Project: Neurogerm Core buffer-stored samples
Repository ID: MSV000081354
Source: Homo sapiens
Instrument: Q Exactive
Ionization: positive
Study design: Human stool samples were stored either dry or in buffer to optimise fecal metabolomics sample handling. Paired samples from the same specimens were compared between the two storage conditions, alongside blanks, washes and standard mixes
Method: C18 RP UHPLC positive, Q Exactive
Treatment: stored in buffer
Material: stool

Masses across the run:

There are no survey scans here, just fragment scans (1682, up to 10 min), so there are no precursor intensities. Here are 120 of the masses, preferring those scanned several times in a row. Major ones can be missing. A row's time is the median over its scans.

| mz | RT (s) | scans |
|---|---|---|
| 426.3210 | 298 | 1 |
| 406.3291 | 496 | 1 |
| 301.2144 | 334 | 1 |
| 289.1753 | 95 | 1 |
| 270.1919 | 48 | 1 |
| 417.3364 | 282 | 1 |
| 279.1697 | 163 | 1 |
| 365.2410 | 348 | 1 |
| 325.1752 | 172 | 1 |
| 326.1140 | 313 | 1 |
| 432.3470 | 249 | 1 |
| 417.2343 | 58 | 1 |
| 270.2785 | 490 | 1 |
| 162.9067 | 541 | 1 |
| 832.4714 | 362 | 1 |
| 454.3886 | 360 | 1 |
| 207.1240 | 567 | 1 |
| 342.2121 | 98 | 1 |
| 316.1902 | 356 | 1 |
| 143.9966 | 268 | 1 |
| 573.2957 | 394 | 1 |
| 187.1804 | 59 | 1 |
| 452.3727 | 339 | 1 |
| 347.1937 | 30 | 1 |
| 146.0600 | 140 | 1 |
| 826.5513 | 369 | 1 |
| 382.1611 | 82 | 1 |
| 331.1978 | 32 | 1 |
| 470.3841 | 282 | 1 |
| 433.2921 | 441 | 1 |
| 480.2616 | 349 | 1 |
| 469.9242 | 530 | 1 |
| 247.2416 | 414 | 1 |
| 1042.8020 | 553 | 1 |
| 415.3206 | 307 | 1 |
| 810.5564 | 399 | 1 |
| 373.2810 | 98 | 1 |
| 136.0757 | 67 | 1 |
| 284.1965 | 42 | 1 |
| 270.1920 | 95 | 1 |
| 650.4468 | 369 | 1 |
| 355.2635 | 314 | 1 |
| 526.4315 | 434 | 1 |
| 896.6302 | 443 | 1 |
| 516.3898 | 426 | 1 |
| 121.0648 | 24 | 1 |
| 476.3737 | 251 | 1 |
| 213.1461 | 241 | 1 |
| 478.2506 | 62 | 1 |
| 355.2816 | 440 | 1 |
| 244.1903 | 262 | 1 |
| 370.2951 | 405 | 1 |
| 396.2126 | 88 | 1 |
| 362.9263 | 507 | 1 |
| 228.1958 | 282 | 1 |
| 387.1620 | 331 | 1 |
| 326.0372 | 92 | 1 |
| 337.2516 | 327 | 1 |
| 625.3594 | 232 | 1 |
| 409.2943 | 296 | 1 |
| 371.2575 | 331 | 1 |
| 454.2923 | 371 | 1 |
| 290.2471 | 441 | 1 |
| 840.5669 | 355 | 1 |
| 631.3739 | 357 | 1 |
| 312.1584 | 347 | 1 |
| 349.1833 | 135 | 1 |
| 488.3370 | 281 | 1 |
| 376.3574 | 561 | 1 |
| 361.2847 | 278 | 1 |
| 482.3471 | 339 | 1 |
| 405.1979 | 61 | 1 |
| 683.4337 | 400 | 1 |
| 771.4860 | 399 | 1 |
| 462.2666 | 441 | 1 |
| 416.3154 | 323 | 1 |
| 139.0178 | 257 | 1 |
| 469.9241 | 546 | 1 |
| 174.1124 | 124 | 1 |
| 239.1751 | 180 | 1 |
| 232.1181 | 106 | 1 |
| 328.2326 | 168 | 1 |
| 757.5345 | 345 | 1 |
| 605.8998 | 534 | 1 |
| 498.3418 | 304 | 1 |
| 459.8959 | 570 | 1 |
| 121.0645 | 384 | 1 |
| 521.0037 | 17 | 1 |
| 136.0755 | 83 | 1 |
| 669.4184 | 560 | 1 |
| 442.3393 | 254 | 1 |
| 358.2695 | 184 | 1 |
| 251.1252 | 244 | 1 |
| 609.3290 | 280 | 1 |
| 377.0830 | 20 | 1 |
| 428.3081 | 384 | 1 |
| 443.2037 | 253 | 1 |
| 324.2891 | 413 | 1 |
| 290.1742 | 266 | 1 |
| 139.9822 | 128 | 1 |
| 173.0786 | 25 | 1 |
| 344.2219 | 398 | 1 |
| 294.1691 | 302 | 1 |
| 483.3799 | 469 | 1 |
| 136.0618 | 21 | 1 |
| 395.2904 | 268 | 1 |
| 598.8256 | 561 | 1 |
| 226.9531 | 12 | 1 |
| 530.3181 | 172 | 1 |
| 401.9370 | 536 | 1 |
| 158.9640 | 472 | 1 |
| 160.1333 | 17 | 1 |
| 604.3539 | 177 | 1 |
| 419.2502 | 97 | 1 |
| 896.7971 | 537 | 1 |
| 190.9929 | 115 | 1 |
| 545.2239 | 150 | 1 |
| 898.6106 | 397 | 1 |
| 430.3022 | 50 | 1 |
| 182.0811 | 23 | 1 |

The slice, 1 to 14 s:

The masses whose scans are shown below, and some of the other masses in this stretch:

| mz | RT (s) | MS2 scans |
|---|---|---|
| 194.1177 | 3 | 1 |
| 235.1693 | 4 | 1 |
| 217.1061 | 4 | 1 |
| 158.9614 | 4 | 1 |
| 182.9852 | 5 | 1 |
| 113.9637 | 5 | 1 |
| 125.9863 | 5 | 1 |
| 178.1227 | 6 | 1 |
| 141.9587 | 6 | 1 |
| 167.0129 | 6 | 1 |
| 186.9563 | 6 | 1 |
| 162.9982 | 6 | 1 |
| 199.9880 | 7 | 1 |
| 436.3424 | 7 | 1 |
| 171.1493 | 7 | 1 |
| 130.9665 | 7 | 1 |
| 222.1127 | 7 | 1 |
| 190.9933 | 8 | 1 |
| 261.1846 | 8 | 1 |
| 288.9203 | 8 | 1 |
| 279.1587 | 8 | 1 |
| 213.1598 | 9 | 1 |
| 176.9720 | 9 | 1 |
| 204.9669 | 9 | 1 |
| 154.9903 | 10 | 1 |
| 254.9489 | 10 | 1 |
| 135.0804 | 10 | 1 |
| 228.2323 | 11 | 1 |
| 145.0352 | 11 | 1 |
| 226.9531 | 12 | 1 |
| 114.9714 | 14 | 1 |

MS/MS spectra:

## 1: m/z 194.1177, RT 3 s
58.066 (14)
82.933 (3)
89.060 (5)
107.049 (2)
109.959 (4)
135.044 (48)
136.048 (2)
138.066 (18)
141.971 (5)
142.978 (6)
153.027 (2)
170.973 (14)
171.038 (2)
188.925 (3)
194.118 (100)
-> Composition C11H16NO2+; not identified further.
Peak assignments: 194.118 C11H16NO2+ (precursor); 135.044 C8H7O2+ (loss of C3H9N); 58.066 C3H8N+
Possible structures (probability): 0.06 4-[2-(methylamino)propyl]benzoic acid, CNC(C)Cc1ccc(C(=O)O)cc1 as [M+H]+; 0.06 3,4-Methylenedioxy-N-methylamphetamine (MDMA), CNC(C)Cc1ccc2c(c1)OCO2 as [M+H]+; 0.05 (4-carboxyphenyl)methyl-trimethylazanium, C[N+](C)(C)Cc1ccc(C(=O)O)cc1 as [M]+; 0.83 none of these

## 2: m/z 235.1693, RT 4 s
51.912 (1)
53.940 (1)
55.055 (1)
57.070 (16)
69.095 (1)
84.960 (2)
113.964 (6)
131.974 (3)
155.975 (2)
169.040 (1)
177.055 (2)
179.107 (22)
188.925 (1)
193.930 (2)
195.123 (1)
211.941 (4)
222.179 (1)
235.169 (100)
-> Likely 3,5-Ditert-butyl-4-hydroxybenzaldehyde, CC(C)(C)c1cc(C=O)cc(C(C)(C)C)c1O (C15H22O2, [M+H]+).
Peak assignments: 235.169 C15H23O2+ (precursor); 179.107 C11H15O2+ (piece *c1cc(C=O)cc(C(C)(C)C)c1O); 57.070 C4H9+ (piece *C(C)(C)C)
Possible structures for C15H22O2 [M+H]+ (probability): 0.76 3,5-Ditert-butyl-4-hydroxybenzaldehyde, CC(C)(C)c1cc(C=O)cc(C(C)(C)C)c1O; 0.11 3,5-Di-tert-butylsalicylaldehyde, CC(C)(C)c1cc(C=O)c(O)c(C(C)(C)C)c1; 0.13 none of these

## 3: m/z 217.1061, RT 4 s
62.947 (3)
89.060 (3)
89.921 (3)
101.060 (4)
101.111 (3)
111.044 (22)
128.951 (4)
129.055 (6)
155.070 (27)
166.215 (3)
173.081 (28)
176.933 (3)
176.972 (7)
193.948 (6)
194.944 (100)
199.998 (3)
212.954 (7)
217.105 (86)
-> Fragments with one fitting formula: 155.070 C8H11O3+, 129.055 C6H9O3+, 111.044 C6H7O2+. No formula scored well. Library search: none.

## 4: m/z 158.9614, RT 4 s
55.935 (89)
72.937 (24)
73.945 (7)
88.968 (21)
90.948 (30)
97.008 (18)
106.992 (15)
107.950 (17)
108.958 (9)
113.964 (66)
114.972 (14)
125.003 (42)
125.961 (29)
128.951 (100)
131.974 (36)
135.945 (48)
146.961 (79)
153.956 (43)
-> Reads as salt cluster ion.

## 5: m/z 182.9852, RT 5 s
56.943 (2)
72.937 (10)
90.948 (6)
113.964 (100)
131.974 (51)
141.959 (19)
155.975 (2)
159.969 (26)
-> Reads as inorganic or metal-containing ion.

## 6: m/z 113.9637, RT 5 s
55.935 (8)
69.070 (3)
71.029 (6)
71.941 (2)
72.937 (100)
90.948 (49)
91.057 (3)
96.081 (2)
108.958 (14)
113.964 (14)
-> Reads as iron adduct ion (FeC2H4NO+).

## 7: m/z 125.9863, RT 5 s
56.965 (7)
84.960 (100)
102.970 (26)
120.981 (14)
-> Reads as calcium adduct ion (CaC3H4NO2+).

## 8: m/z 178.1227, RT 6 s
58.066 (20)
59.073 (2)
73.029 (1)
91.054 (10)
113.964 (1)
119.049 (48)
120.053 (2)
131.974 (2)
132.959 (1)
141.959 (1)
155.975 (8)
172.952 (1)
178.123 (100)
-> Composition C11H16NO+; not identified further. A better scan would help confirm this.
Peak assignments: 178.123 C11H16NO+ (precursor); 119.049 C8H7O+ (loss of C3H9N); 91.054 C7H7+ (loss of C4H9NO); 58.066 C3H8N+
Possible structures for C11H16NO [M]+ (probability): 0.20 trimethyl(phenacyl)azanium, C[N+](C)(C)CC(=O)c1ccccc1; 0.16 (3-formylphenyl)methyl-trimethylazanium, C[N+](C)(C)Cc1cccc(C=O)c1; 0.15 (2-formylphenyl)methyl-trimethylazanium, C[N+](C)(C)Cc1ccccc1C=O; 0.03 (4-formylphenyl)methyl-trimethylazanium, C[N+](C)(C)Cc1ccc(C=O)cc1; 0.46 none of these

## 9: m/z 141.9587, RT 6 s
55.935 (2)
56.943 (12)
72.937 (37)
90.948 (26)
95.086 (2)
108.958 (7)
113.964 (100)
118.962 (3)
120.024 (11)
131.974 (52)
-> Reads as inorganic or metal-containing ion.

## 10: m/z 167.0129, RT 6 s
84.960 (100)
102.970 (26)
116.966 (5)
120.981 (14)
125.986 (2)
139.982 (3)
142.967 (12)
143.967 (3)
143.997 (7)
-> Reads as calcium adduct ion (CaC5H7N2O2+).

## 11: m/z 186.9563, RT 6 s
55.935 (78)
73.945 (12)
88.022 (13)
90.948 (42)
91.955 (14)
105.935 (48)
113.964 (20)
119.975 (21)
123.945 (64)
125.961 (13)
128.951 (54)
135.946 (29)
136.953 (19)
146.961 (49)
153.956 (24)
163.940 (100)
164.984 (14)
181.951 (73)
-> Reads as inorganic or metal-containing ion.

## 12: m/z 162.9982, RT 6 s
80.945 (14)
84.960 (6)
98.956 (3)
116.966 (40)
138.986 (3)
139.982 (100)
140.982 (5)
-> Reads as inorganic or metal-containing ion.

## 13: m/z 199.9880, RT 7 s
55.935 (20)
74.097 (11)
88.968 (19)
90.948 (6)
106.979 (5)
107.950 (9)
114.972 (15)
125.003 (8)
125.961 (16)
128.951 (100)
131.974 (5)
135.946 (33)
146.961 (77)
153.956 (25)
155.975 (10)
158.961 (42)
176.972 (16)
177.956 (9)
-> Reads as inorganic or metal-containing ion.

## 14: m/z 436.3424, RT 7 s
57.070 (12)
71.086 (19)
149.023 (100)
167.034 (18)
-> Ion C26H46NO4+, likely [M+NH4]+ of C26H42O4; structure open. Class: Benzene and substituted derivatives.
Peak assignments: 167.034 C8H7O4+; 149.023 C8H5O3+; 71.086 C5H11+; 57.070 C4H9+
Possible structures for C26H42O4 [M+NH4]+ (probability): 0.11 Dinonyl phthalate, CCCCCCCCCOC(=O)c1ccccc1C(=O)OCCCCCCCCC; 0.05 Octyl decyl phthalate, CCCCCCCCCCOC(=O)c1ccccc1C(=O)OCCCCCCCC; 0.04 1-O-heptyl 2-O-undecyl benzene-1,2-dicarboxylate, CCCCCCCCCCCOC(=O)c1ccccc1C(=O)OCCCCCCC; 0.03 bis(2-ethylheptyl) benzene-1,2-dicarboxylate, CCCCCC(CC)COC(=O)c1ccccc1C(=O)OCC(CC)CCCCC; 0.77 none of these

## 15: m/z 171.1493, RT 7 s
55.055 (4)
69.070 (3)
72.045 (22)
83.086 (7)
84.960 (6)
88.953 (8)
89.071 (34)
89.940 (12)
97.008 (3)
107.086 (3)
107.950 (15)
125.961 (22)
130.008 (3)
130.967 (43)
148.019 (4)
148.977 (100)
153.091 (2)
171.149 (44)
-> Tentative composition C9H19N2O+. Much of the strong signal is not assigned to this ion.

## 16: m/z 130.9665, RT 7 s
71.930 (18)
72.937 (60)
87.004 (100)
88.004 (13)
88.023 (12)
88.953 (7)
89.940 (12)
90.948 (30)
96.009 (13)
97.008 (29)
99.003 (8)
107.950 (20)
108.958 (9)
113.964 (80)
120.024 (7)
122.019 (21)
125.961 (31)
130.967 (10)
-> Reads as iron adduct ion (FeC2H5NO2+).

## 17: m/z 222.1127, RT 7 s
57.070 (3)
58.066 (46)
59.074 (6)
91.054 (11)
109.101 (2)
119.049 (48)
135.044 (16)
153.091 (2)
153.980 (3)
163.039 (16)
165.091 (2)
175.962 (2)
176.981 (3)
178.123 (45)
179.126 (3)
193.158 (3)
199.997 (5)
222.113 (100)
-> Composition C12H16NO3+; not identified further.
Peak assignments: 222.113 C12H16NO3+ (precursor); 178.123 C11H16NO+ (loss of CO2); 165.091 C10H13O2+ (loss of C2H3NO); 163.039 C9H7O3+ (loss of C3H9N); 153.091 C9H13O2+ (loss of C3H3NO); 135.044 C8H7O2+ (loss of C4H9NO); 119.049 C8H7O+; 109.101 C8H13+; 91.054 C7H7+; 58.066 C3H8N+; 57.070 C4H9+
Possible structures for C12H16NO3 [M]+ (probability): 0.09 C[N+](C)(C)CC(=O)c1ccc(C(=O)O)cc1 (in silico); 0.07 C[N+](C)(C)C(C(=O)O)C(=O)c1ccccc1 (in silico); 0.84 none of these

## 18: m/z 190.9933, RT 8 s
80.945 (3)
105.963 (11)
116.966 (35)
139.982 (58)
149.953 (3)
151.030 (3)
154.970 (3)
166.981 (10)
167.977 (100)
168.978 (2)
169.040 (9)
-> Reads as inorganic or metal-containing ion.

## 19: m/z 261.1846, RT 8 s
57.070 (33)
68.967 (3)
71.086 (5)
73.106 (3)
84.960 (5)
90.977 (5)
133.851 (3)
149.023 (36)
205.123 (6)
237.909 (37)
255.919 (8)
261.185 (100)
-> Composition C17H25O2+; not identified further. A better scan would help confirm this.

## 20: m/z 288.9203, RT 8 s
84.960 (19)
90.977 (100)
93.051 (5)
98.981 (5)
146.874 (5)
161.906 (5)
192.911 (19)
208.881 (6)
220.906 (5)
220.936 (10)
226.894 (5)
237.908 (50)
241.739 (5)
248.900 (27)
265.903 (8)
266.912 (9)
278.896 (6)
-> Reads as inorganic or metal-containing ion.

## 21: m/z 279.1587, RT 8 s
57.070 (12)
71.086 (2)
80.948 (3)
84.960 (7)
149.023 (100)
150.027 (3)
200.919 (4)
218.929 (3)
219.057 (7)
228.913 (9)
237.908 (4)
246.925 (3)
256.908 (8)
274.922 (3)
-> [M+H]+ of C16H22O4; a weak lead is Dibutyl phthalate, CCCCOC(=O)c1ccccc1C(=O)OCCCC or something close to it. Class: Benzene and substituted derivatives.
Peak assignments: 149.023 C8H5O3+; 57.070 C4H9+

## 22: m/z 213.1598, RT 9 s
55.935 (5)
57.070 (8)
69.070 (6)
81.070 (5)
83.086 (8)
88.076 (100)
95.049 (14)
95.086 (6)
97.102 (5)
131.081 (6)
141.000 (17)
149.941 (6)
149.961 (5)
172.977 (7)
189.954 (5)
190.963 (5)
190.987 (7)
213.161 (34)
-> Ion C11H21N2O2+, likely [M+H]+ of C11H20N2O2; structure open.
Peak assignments: 213.161 C11H21N2O2+ (precursor); 131.081 C5H11N2O2+ (loss of C6H10); 97.102 C7H13+; 95.086 C7H11+; 95.049 C6H7O+; 88.076 C4H10NO+; 83.086 C6H11+; 81.070 C6H9+; 69.070 C5H9+; 57.070 C4H9+
Possible structures for C11H20N2O2 [M+H]+ (probability): 0.23 N-cyclohexylmorpholine-4-carboxamide, O=C(NC1CCCCC1)N1CCOCC1; 0.77 none of these

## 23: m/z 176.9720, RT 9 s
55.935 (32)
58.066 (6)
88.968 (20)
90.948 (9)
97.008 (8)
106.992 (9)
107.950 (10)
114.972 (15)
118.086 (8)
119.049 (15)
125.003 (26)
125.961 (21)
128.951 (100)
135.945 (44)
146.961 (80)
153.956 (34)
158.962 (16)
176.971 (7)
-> Reads as inorganic or metal-containing ion.

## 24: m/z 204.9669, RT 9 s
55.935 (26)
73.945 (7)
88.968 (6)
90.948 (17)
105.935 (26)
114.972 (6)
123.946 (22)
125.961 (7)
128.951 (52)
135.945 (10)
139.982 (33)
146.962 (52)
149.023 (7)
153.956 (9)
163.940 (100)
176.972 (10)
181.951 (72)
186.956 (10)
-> Reads as inorganic or metal-containing ion.

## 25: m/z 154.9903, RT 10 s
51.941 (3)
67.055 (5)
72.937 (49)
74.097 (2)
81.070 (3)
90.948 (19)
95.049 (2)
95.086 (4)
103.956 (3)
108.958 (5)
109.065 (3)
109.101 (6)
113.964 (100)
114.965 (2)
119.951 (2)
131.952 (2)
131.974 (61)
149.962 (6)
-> Reads as inorganic or metal-containing ion.

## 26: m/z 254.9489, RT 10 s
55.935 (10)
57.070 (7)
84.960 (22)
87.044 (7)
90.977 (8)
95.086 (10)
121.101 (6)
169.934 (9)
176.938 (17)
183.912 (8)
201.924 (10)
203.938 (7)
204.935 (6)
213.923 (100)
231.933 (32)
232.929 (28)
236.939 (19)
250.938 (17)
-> Reads as inorganic or metal-containing ion.

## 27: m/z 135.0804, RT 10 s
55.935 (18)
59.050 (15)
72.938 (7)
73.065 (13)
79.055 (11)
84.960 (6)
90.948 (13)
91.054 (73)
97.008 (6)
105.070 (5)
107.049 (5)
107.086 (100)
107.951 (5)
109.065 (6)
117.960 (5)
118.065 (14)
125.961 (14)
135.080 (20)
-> Composition C9H11O+; not identified further. May be an in-source fragment.
Peak assignments: 135.080 C9H11O+ (precursor); 109.065 C7H9O+ (loss of C2H2); 107.086 C8H11+ (loss of CO); 107.049 C7H7O+ (loss of C2H4); 105.070 C8H9+ (loss of CH2O); 91.054 C7H7+ (loss of C2H4O); 79.055 C6H7+ (loss of C3H4O); 59.050 C3H7O+ (loss of C6H4)

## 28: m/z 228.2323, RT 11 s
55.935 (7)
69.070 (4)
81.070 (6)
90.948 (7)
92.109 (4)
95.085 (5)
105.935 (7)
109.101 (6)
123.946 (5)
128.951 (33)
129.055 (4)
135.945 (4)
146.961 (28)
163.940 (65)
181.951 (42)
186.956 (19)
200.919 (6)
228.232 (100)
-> Reads as inorganic or metal-containing ion.

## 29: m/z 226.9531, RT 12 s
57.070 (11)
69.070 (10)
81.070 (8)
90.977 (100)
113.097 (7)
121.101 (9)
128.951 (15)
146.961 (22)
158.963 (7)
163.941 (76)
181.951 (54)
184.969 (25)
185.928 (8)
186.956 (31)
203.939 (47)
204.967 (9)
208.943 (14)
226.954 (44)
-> Reads as salt cluster ion.

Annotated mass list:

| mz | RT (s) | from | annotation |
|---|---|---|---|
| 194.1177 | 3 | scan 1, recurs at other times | C11H16NO2+ (perhaps background, or a peak's tail) |
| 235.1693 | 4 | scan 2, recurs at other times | likely 3,5-Ditert-butyl-4-hydroxybenzaldehyde, C15H22O2 [M+H]+, usually a lab contaminant (perhaps background, or a peak's tail) |
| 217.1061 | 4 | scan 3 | no label |
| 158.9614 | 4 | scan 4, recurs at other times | probably a salt cluster ion (perhaps background, or a peak's tail) |
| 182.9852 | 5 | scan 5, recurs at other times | probably an inorganic or metal-containing ion (perhaps background, or a peak's tail) |
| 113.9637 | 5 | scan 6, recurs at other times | probably an iron adduct ion (perhaps background, or a peak's tail) |
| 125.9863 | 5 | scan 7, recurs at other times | probably a calcium adduct ion (perhaps background, or a peak's tail) |
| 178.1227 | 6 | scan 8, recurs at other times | probably C11H16NO+ (perhaps background, or a peak's tail) |
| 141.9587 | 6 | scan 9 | probably an inorganic or metal-containing ion |
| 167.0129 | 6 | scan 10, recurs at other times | probably a calcium adduct ion (perhaps background, or a peak's tail) |
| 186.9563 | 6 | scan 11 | probably an inorganic or metal-containing ion |
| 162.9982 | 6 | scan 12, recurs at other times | probably an inorganic or metal-containing ion (perhaps background, or a peak's tail) |
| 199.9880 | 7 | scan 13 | probably an inorganic or metal-containing ion |
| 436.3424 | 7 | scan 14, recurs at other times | probably C26H42O4 [M+NH4]+ (perhaps background, or a peak's tail) |
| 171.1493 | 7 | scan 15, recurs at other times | tentatively C9H19N2O+ (the spectrum may be mixed) (perhaps background, or a peak's tail) |
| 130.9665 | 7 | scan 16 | probably an iron adduct ion |
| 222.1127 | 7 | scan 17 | C12H16NO3+ |
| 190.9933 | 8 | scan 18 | probably an inorganic or metal-containing ion |
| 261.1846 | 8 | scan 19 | probably C17H25O2+ |
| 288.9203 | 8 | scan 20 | probably an inorganic or metal-containing ion |
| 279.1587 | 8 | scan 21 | tentatively Dibutyl phthalate or an isomer, C16H22O4 [M+H]+, usually a lab contaminant |
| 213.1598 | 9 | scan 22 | probably C11H20N2O2 [M+H]+ |
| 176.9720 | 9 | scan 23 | probably an inorganic or metal-containing ion |
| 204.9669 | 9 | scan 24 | probably an inorganic or metal-containing ion |
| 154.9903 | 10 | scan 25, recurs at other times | probably an inorganic or metal-containing ion (perhaps background, or a peak's tail) |
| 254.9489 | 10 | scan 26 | probably an inorganic or metal-containing ion |
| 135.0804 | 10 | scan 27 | C9H11O+ |
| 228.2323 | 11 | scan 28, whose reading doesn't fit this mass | no label |
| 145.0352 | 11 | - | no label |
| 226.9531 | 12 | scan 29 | probably a salt cluster ion |
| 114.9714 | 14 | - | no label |